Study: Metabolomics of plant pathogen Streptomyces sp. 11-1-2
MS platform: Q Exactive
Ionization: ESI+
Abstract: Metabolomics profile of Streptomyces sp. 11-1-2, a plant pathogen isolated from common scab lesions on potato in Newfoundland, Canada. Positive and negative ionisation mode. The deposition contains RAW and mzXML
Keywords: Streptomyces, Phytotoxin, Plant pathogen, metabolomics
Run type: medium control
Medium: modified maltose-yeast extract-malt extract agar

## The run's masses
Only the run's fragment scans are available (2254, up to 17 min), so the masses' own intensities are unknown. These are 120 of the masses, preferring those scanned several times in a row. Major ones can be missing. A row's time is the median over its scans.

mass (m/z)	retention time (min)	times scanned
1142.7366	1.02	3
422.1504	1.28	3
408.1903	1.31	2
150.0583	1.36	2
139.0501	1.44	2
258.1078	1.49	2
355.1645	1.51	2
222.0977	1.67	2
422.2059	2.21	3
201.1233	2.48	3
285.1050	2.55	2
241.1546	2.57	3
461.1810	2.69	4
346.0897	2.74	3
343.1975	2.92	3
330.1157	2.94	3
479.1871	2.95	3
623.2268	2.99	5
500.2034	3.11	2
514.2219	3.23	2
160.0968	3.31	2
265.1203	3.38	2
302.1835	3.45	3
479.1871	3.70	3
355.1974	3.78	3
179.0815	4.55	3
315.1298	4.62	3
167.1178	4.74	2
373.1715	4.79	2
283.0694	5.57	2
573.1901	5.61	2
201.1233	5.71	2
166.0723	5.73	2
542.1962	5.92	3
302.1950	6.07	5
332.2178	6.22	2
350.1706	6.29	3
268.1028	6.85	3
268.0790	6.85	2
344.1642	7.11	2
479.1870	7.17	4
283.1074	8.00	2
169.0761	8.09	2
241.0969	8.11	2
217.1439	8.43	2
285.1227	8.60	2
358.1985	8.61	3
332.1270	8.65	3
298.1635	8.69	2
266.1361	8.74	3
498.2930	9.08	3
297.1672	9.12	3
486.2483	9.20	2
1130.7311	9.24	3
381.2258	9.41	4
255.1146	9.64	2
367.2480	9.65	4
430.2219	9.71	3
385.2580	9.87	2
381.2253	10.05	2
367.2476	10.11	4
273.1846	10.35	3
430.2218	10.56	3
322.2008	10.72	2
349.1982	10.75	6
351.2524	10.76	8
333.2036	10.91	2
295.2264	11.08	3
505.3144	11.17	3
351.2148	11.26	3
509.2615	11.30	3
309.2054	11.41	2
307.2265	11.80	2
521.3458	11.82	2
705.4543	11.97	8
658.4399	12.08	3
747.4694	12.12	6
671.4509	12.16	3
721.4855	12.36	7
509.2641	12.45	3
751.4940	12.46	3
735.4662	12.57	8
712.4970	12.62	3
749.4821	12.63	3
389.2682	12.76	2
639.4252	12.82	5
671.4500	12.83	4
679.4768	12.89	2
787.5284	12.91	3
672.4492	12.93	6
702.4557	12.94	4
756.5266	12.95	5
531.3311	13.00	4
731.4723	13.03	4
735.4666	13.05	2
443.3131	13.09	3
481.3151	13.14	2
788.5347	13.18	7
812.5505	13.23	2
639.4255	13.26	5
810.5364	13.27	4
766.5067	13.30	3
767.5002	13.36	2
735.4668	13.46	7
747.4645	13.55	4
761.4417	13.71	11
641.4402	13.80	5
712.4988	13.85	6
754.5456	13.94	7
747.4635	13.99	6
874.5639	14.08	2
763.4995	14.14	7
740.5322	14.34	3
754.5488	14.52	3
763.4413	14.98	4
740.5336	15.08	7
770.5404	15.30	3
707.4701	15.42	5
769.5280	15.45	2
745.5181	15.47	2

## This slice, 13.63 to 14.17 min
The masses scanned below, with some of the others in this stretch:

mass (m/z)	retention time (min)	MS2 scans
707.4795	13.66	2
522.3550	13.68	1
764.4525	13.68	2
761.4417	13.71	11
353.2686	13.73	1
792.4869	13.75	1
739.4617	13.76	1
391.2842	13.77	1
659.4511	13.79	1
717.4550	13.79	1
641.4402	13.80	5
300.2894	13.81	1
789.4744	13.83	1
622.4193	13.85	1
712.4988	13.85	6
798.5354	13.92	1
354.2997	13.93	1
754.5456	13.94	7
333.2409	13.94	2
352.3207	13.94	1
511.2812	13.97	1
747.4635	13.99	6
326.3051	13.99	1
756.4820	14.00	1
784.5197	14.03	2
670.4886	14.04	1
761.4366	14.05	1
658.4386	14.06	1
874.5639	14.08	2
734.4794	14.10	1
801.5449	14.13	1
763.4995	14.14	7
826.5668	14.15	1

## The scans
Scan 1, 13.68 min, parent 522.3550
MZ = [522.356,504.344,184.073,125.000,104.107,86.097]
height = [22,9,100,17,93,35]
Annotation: lysophosphatidylcholine; LPC 18:1; C26H52NO7P; [M+H]+. The chain is known only by its carbons and double bonds.
Fragment ions:
86.097 C5H12N+
104.107 C5H14NO+
125.000 C2H6O4P+
184.073 C5H15NO4P+
522.356 C26H53NO7P+ (precursor)

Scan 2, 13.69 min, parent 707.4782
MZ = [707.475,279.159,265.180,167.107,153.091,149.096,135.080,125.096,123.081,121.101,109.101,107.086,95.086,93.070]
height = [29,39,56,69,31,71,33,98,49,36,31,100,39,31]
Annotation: Small ions: 149.096 C10H13O+, 135.080 C9H11O+, 125.096 C8H13O+, 123.081 C8H11O+, 121.101 C9H13+, 109.101 C8H13+, 107.086 C8H11+, 95.086 C7H11+, 93.070 C7H9+. Ranked ion formulas (unconfirmed): C46H63N2O4+ 0.33.

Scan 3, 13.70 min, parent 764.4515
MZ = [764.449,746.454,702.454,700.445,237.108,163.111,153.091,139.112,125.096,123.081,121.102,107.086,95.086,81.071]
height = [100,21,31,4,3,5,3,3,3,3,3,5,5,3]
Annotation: Small ions: 153.091 C9H13O2+, 139.112 C9H15O+, 125.096 C8H13O+, 123.081 C8H11O+, 121.102 C9H13+, 107.086 C8H11+, 95.086 C7H11+.

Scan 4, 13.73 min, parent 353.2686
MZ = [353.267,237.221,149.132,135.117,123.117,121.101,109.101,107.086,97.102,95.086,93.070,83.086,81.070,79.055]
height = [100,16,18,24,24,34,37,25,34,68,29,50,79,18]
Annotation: Level 3: C21H36O4 | [M+H]+ | MG 18:3 or isomer. The chain is known only by its carbons and double bonds. (monoacylglycerol).
Fragment ions:
79.055 C6H7+
81.070 C6H9+
83.086 C6H11+
93.070 C7H9+
95.086 C7H11+
97.102 C7H13+
107.086 C8H11+
109.101 C8H13+
121.101 C9H13+
123.117 C9H15+
135.117 C10H15+
149.132 C11H17+
353.267 C21H37O4+ (precursor)

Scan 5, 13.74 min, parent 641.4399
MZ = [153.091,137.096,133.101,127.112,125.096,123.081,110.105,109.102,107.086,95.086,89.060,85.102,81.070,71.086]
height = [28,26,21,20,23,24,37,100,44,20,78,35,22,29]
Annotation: Best ion formula, uncertain: C39H61O7+. This ion alone may not settle the call.
Fragment ions:
71.086 C5H11+
81.070 C6H9+
85.102 C6H13+
95.086 C7H11+
107.086 C8H11+
109.102 C8H13+
123.081 C8H11O+
125.096 C8H13O+
127.112 C8H15O+
133.101 C10H13+
137.096 C9H13O+
153.091 C9H13O2+

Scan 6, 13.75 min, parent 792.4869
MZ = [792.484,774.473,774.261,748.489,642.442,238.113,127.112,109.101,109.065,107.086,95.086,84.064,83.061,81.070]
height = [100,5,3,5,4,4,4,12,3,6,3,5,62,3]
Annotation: Best ion formula, uncertain: C41H71NNaO12+. This ion alone may not settle the call.

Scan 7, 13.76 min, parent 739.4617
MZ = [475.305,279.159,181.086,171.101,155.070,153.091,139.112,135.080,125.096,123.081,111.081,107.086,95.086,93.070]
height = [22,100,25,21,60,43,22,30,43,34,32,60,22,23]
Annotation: Ion C40H67O12+, likely [M+H]+ of C40H66O12; structure open.
Fragment ions:
93.070 C7H9+
95.086 C7H11+
107.086 C8H11+
111.081 C7H11O+
123.081 C8H11O+
125.096 C8H13O+
135.080 C9H11O+
139.112 C9H15O+
153.091 C9H13O2+
155.070 C8H11O3+
171.101 C9H15O3+
181.086 C10H13O3+
279.159 C16H23O4+
475.305 C28H43O6+

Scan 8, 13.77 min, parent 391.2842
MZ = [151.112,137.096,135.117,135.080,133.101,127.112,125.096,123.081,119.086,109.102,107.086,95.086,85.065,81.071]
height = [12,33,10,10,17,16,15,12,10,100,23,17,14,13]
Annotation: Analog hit: 5-(1,2,4a,5-tetramethyl-7-oxo-3,4,8,8a-tetrahydro-2H-naphthalen-1-yl)-3-methylpentanoic acid | CC1=CC(=O)CC2C1(C)CCC(C)C2(C)CCC(C)CC(=O)O | [M+H]+ | delta +70.0419 | +C4H6O. Likely C24H38O4, observed as [M+H]+. The scaffold is a hypothesis.
Fragment ions:
81.071 C6H9+
85.065 C5H9O+
95.086 C7H11+
107.086 C8H11+
109.102 C8H13+
119.086 C9H11+
123.081 C8H11O+
125.096 C8H13O+
127.112 C8H15O+
133.101 C10H13+
135.080 C9H11O+
135.117 C10H15+
137.096 C9H13O+
151.112 C10H15O+

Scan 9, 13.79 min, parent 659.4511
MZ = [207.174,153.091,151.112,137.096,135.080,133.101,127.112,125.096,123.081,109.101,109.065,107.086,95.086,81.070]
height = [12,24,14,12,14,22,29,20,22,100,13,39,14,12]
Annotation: Ion C39H63O8+, likely [M+H]+ of C39H62O8; structure open.
Possible structures for C39H62O8 [M+H]+ (probability):
C=CC=CCCC1OC2CCC3(C)OC4C(O)CC5(C)OC(CCC=C(C)C(C)=CCO)C(C)CC5OC4CC3OC2CCC1(C)O (35%)
not listed (65%)
Fragment ions:
81.070 C6H9+
95.086 C7H11+
107.086 C8H11+
109.065 C7H9O+
109.101 C8H13+
123.081 C8H11O+
125.096 C8H13O+
127.112 C8H15O+
133.101 C10H13+
135.080 C9H11O+
137.096 C9H13O+
151.112 C10H15O+
153.091 C9H13O2+
207.174 C14H23O+

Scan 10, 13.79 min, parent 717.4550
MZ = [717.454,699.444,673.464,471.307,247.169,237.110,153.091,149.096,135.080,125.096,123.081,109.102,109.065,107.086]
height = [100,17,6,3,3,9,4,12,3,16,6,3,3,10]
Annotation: Ion C39H66NaO10+, likely [M+Na]+ of C39H66O10; structure open. This ion alone may not settle the call.
Fragment ions:
107.086 C8H11+
109.065 C7H9O+
109.102 C8H13+
123.081 C8H11O+
125.096 C8H13O+
135.080 C9H11O+
149.096 C10H13O+
153.091 C9H13O2+
237.110 C11H18NaO4+
247.169 C16H23O2+
471.307 C27H44NaO5+
673.464 C38H66NaO8+ loss of CO2
699.444 C39H64NaO9+ loss of H2O
717.454 C39H66NaO10+ (precursor)

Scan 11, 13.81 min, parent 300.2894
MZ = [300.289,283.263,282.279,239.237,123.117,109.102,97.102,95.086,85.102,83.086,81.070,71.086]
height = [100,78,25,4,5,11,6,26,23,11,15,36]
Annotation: Likely Palmitoylethanolamide, CCCCCCCCCCCCCCCC(=O)NCCO or a close isomer (C18H37NO2, [M+H]+). Class: Organonitrogen compounds.
Fragment ions:
71.086 C5H11+
81.070 C6H9+
83.086 C6H11+
85.102 C6H13+
95.086 C7H11+
97.102 C7H13+
109.102 C8H13+
123.117 C9H15+
239.237 C16H31O+ loss of C2H7NO
282.279 C18H36NO+ loss of H2O
283.263 C18H35O2+ loss of NH3
300.289 C18H38NO2+ (precursor)

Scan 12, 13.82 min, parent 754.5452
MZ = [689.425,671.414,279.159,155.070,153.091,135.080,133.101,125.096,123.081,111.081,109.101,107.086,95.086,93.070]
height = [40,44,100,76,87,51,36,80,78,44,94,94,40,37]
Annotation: Ion C42H76NO10+, likely [M+NH4]+ of C42H72O10; structure open.
Fragment ions:
93.070 C7H9+
95.086 C7H11+
107.086 C8H11+
109.101 C8H13+
111.081 C7H11O+
123.081 C8H11O+
125.096 C8H13O+
133.101 C10H13+
135.080 C9H11O+
153.091 C9H13O2+
155.070 C8H11O3+
279.159 C16H23O4+

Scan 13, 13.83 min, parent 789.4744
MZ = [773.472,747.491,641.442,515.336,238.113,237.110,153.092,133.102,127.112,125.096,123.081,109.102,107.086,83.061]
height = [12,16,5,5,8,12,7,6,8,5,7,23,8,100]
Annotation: Small ions: 153.092 C9H13O2+, 133.102 C10H13+, 127.112 C8H15O+, 123.081 C8H11O+, 109.102 C8H13+, 107.086 C8H11+, 83.061 C4H7N2+.

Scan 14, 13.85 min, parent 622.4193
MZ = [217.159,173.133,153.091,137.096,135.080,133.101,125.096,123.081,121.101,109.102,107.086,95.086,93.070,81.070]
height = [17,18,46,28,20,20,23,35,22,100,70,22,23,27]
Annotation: Small ions: 173.133 C13H17+, 137.096 C9H13O+, 135.080 C9H11O+, 133.101 C10H13+, 125.096 C8H13O+, 123.081 C8H11O+, 121.101 C9H13+, 109.102 C8H13+, 107.086 C8H11+, 95.086 C7H11+, 93.070 C7H9+, 81.070 C6H9+.

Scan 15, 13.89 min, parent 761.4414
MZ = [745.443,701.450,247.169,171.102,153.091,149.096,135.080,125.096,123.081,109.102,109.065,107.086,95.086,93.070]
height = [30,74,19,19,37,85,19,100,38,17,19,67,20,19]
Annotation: Elutes with scan 7, and together they fit one molecule, C40H66O12, as [M+H]+ there and [M+Na]+ here. Without that clue: Small ions: 171.102 C9H15O3+, 149.096 C10H13O+, 135.080 C9H11O+, 125.096 C8H13O+, 123.081 C8H11O+, 109.102 C8H13+, 109.065 C7H9O+, 107.086 C8H11+, 95.086 C7H11+, 93.070 C7H9+.

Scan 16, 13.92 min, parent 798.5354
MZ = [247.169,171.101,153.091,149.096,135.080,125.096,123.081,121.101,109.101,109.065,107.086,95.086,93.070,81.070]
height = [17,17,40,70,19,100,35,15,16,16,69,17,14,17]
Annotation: [M+NH4]+ of C43H72O12; a weak lead is COC(=O)C(C)C1OC(CC2CC(OC)C(C)C3(O2)OC(C)(C2CCC(C)(C4OC(C5OC(O)(COC(C)=O)C(C)CC5C)CC4C)O2)CC3C)CCC1C or something close to it.
Possible structures for C43H72O12 [M+NH4]+ (probability):
COC(=O)C(C)C1OC(CC2CC(OC)C(C)C3(O2)OC(C)(C2CCC(C)(C4OC(C5OC(O)(COC(C)=O)C(C)CC5C)CC4C)O2)CC3C)CCC1C (19%)
COC1CC(CC2CCC(C)C(C(C)C(=O)O)O2)OC2(OC(C)(C3CCC(C)(C4OC(C5OC(COC(C)=O)(OC)C(C)CC5C)CC4C)O3)CC2C)C1C (in silico) (3%)
not listed (78%)
Fragment ions:
81.070 C6H9+
93.070 C7H9+
95.086 C7H11+
107.086 C8H11+
109.065 C7H9O+
109.101 C8H13+
121.101 C9H13+
123.081 C8H11O+
125.096 C8H13O+
135.080 C9H11O+
149.096 C10H13O+
153.091 C9H13O2+
171.101 C9H15O3+
247.169 C16H23O2+

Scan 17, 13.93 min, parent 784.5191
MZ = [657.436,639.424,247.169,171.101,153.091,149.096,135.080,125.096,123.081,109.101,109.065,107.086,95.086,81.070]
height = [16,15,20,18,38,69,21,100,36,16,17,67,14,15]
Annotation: [M+NH4]+ of C42H70O12; a weak lead is COC1CC(CC2CCC(C)C(C(C)C(=O)O)O2)OC2(OC(C)(C3CCC(C)(C4OC(C5OC(O)(COC(C)=O)C(C)CC5C)CC4C)O3)CC2C)C1C or something close to it.
Possible structures for C42H70O12 [M+NH4]+ (probability):
COC1CC(CC2CCC(C)C(C(C)C(=O)O)O2)OC2(OC(C)(C3CCC(C)(C4OC(C5OC(O)(COC(C)=O)C(C)CC5C)CC4C)O3)CC2C)C1C (34%)
not listed (66%)
Fragment ions:
81.070 C6H9+
95.086 C7H11+
107.086 C8H11+
109.065 C7H9O+
109.101 C8H13+
123.081 C8H11O+
125.096 C8H13O+
135.080 C9H11O+
149.096 C10H13O+
153.091 C9H13O2+
171.101 C9H15O3+
247.169 C16H23O2+
639.424 C39H59O7+
657.436 C39H61O8+

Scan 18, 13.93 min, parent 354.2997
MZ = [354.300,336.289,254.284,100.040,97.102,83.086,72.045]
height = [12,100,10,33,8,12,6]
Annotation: Ion C21H40NO3+, likely [M+H]+ of C21H39NO3; structure open. Class: Fatty Acyls.
Possible structures for C21H39NO3 [M+H]+ (probability):
CCCCCCCCC=CCCCCCCCNC(=O)CCC(=O)O (in silico) (20%)
not listed (80%)
Fragment ions:
72.045 C3H6NO+
83.086 C6H11+
97.102 C7H13+
100.040 C4H6NO2+
254.284 C17H36N+ loss of C4H4O3
336.289 C21H38NO2+ loss of H2O
354.300 C21H40NO3+ (precursor)

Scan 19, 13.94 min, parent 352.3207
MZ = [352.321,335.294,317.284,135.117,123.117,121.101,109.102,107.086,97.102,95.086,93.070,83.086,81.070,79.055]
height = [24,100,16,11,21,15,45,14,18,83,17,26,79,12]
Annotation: A weak lead: FA 22:3, C22H38O2, [M+NH4]+.
Fragment ions:
79.055 C6H7+
81.070 C6H9+
83.086 C6H11+
93.070 C7H9+
95.086 C7H11+
97.102 C7H13+
107.086 C8H11+
109.102 C8H13+
121.101 C9H13+
123.117 C9H15+
135.117 C10H15+
317.284 C22H37O+ loss of H2O + NH3
335.294 C22H39O2+ loss of NH3
352.321 C22H42NO2+ (precursor)

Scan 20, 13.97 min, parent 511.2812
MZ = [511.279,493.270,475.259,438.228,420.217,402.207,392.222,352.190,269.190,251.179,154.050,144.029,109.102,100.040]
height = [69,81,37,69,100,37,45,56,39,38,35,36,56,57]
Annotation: Ion C29H39N2O6+, likely [M+H]+ of C29H38N2O6; structure open.
Fragment ions:
100.040 C4H6NO2+
109.102 C8H13+
144.029 C5H6NO4+
154.050 C7H8NO3+
251.179 C19H23+
269.190 C19H25O+
352.190 C22H26NO3+ loss of C7H13NO3
392.222 C25H30NO3+ loss of C4H9NO3
402.207 C26H28NO3+
420.217 C26H30NO4+ loss of C3H9NO2
438.228 C26H32NO5+ loss of C3H7NO
475.259 C29H35N2O4+ loss of 2 H2O
493.270 C29H37N2O5+ loss of H2O
511.279 C29H39N2O6+ (precursor)

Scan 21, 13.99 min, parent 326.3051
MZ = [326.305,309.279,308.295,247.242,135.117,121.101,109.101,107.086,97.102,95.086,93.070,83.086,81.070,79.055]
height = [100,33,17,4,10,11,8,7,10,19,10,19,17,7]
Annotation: A weak lead: NAE 18:1, C20H39NO2, [M+H]+.
Fragment ions:
79.055 C6H7+
81.070 C6H9+
83.086 C6H11+
93.070 C7H9+
95.086 C7H11+
97.102 C7H13+
107.086 C8H11+
109.101 C8H13+
121.101 C9H13+
135.117 C10H15+
247.242 C18H31+
308.295 C20H38NO+ loss of H2O
309.279 C20H37O2+ loss of NH3
326.305 C20H40NO2+ (precursor)

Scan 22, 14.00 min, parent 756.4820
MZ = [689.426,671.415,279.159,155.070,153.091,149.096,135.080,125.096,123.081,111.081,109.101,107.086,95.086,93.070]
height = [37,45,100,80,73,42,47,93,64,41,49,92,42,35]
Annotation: Small ions: 155.070 C8H11O3+, 149.096 C10H13O+, 135.080 C9H11O+, 125.096 C8H13O+, 123.081 C8H11O+, 111.081 C7H11O+, 109.101 C8H13+, 107.086 C8H11+, 95.086 C7H11+, 93.070 C7H9+. Ranked ion formulas (unconfirmed): C40H71NO10P+ 0.33.

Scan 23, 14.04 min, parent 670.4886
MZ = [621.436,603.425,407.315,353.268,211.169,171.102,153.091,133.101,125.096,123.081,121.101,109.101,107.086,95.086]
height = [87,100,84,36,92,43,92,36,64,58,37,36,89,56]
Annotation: Best ion formula, uncertain: C37H68NO9+.
Fragment ions:
95.086 C7H11+
107.086 C8H11+
109.101 C8H13+
121.101 C9H13+
123.081 C8H11O+
125.096 C8H13O+
133.101 C10H13+
153.091 C9H13O2+
171.102 C9H15O3+
211.169 C13H23O2+
353.268 C21H37O4+
407.315 C25H43O4+
603.425 C36H59O7+
621.436 C36H61O8+

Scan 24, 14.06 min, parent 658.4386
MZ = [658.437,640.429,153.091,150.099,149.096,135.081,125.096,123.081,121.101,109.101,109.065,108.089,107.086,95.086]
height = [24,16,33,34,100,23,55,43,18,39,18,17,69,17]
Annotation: Best ion formula, uncertain: C39H61O8+. The selected precursor is its M+1 isotope peak.

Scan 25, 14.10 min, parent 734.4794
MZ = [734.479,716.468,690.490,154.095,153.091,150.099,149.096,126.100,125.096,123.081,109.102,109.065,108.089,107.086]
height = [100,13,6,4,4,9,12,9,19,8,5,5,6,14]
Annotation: Neutral losses: CO2 to 690.490. Small ions: 153.091 C9H13O2+, 149.096 C10H13O+, 125.096 C8H13O+, 123.081 C8H11O+, 109.102 C8H13+, 109.065 C7H9O+, 107.086 C8H11+. Ranked ion formulas (unconfirmed): C48H64NO5+ 0.44.

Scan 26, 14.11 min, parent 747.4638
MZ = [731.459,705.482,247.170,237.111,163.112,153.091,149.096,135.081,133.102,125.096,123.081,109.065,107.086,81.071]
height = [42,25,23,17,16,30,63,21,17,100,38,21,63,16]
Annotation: [M+Na]+ of C40H68O11; a weak lead is Nigericin, COC1CC(CC2CCC(C)C(C(C)C(=O)O)O2)OC2(OC(C)(C3CCC(C)(C4OC(C5OC(O)(CO)C(C)CC5C)CC4C)O3)CC2C)C1C or something close to it. This ion alone may not settle the call.
Fragment ions:
81.071 C6H9+
107.086 C8H11+
109.065 C7H9O+
123.081 C8H11O+
125.096 C8H13O+
133.102 C10H13+
135.081 C9H11O+
149.096 C10H13O+
153.091 C9H13O2+
163.112 C11H15O+
237.111 C11H18NaO4+
247.170 C16H23O2+

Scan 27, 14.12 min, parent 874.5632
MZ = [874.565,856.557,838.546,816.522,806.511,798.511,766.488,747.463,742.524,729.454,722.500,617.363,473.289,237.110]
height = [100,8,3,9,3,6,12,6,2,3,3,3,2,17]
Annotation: Best ion formula, uncertain: C47H81NNaO12+. This ion alone may not settle the call.
Fragment ions:
237.110 C11H18NaO4+
473.289 C26H42NaO6+
729.454 C40H66NaO10+ loss of C7H15NO2
742.524 C42H73NNaO8+ loss of C5H8O4
798.511 C44H73NNaO10+ loss of C3H8O2
856.557 C47H79NNaO11+ loss of H2O
874.565 C47H81NNaO12+ (precursor)

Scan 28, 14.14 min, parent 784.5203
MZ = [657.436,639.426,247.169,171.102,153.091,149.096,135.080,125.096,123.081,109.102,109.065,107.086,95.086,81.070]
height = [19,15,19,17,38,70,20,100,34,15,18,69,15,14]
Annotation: [M+NH4]+ of C42H70O12; a weak lead is COC1CC(CC2CCC(C)C(C(C)C(=O)O)O2)OC2(OC(C)(C3CCC(C)(C4OC(C5OC(O)(COC(C)=O)C(C)CC5C)CC4C)O3)CC2C)C1C or something close to it.
Possible structures for C42H70O12 [M+NH4]+ (probability):
COC1CC(CC2CCC(C)C(C(C)C(=O)O)O2)OC2(OC(C)(C3CCC(C)(C4OC(C5OC(O)(COC(C)=O)C(C)CC5C)CC4C)O3)CC2C)C1C (34%)
not listed (66%)
Fragment ions:
81.070 C6H9+
95.086 C7H11+
107.086 C8H11+
109.065 C7H9O+
109.102 C8H13+
123.081 C8H11O+
125.096 C8H13O+
135.080 C9H11O+
149.096 C10H13O+
153.091 C9H13O2+
171.102 C9H15O3+
247.169 C16H23O2+
639.426 C39H59O7+
657.436 C39H61O8+

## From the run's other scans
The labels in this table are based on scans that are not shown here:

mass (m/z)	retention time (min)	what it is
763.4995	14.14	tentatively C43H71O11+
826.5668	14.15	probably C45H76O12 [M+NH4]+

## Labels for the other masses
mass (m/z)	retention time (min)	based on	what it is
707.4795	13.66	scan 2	unknown
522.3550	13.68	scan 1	LPC 18:1, C26H52NO7P [M+H]+
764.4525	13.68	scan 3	unknown
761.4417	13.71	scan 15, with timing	probably [M+Na]+ of the molecule that gives 739.4617 (C40H66O12)
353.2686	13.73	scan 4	tentatively MG 18:3 or an isomer, C21H36O4 [M+H]+
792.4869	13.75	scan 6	tentatively C41H71NNaO12+
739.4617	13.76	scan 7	probably C40H66O12 [M+H]+
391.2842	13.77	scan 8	probably C24H38O4 [M+H]+
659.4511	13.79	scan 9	probably C39H62O8 [M+H]+
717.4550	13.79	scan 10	probably C39H66O10 [M+Na]+
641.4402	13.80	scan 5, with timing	probably [M+H-H2O]+ of the molecule that gives 659.4511 (C39H62O8)
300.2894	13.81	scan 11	likely Palmitoylethanolamide or an isomer, C18H37NO2 [M+H]+
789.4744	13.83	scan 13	unknown
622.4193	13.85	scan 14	unknown
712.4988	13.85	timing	probably [M+NH4]+ of the molecule that gives 717.4550 (C39H66O10)
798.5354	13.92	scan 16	tentatively COC(=O)C(C)C1OC(CC2CC(OC)C(C)C3(O2)OC(C)(C2CCC(C)(C4OC(C5OC(O)(COC(C)=O)C(C)CC5C)CC4C)O2)CC3C)CCC1C or an isomer, C43H72O12 [M+NH4]+
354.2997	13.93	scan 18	probably C21H39NO3 [M+H]+
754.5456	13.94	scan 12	probably C42H72O10 [M+NH4]+
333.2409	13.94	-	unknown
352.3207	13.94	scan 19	tentatively FA 22:3, C22H38O2 [M+NH4]+
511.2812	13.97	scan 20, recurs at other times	probably C29H38N2O6 [M+H]+ (perhaps background, or a peak's tail)
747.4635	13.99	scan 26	tentatively Nigericin or an isomer, C40H68O11 [M+Na]+
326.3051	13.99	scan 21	tentatively NAE 18:1, C20H39NO2 [M+H]+
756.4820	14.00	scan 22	unknown
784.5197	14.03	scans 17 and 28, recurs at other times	tentatively COC1CC(CC2CCC(C)C(C(C)C(=O)O)O2)OC2(OC(C)(C3CCC(C)(C4OC(C5OC(O)(COC(C)=O)C(C)CC5C)CC4C)O3)CC2C)C1C or an isomer, C42H70O12 [M+NH4]+ (perhaps background, or a peak's tail)
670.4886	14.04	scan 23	tentatively C37H68NO9+
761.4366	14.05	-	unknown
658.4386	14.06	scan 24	perhaps an isotope peak of C39H61O8+
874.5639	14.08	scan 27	tentatively C47H81NNaO12+
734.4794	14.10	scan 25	unknown
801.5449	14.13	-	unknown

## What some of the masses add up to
- At 13.76 min, 2 masses probably come from one molecule, C40H66O12: 739.4617 [M+H]+ and 761.4417 [M+Na]+.
- At 13.79 min, 2 masses probably come from one molecule, C39H62O8: 659.4511 [M+H]+ and 641.4402 [M+H-H2O]+.
- At 13.79 min, 2 masses probably come from one molecule, C39H66O10: 717.4550 [M+Na]+ and 712.4988 [M+NH4]+.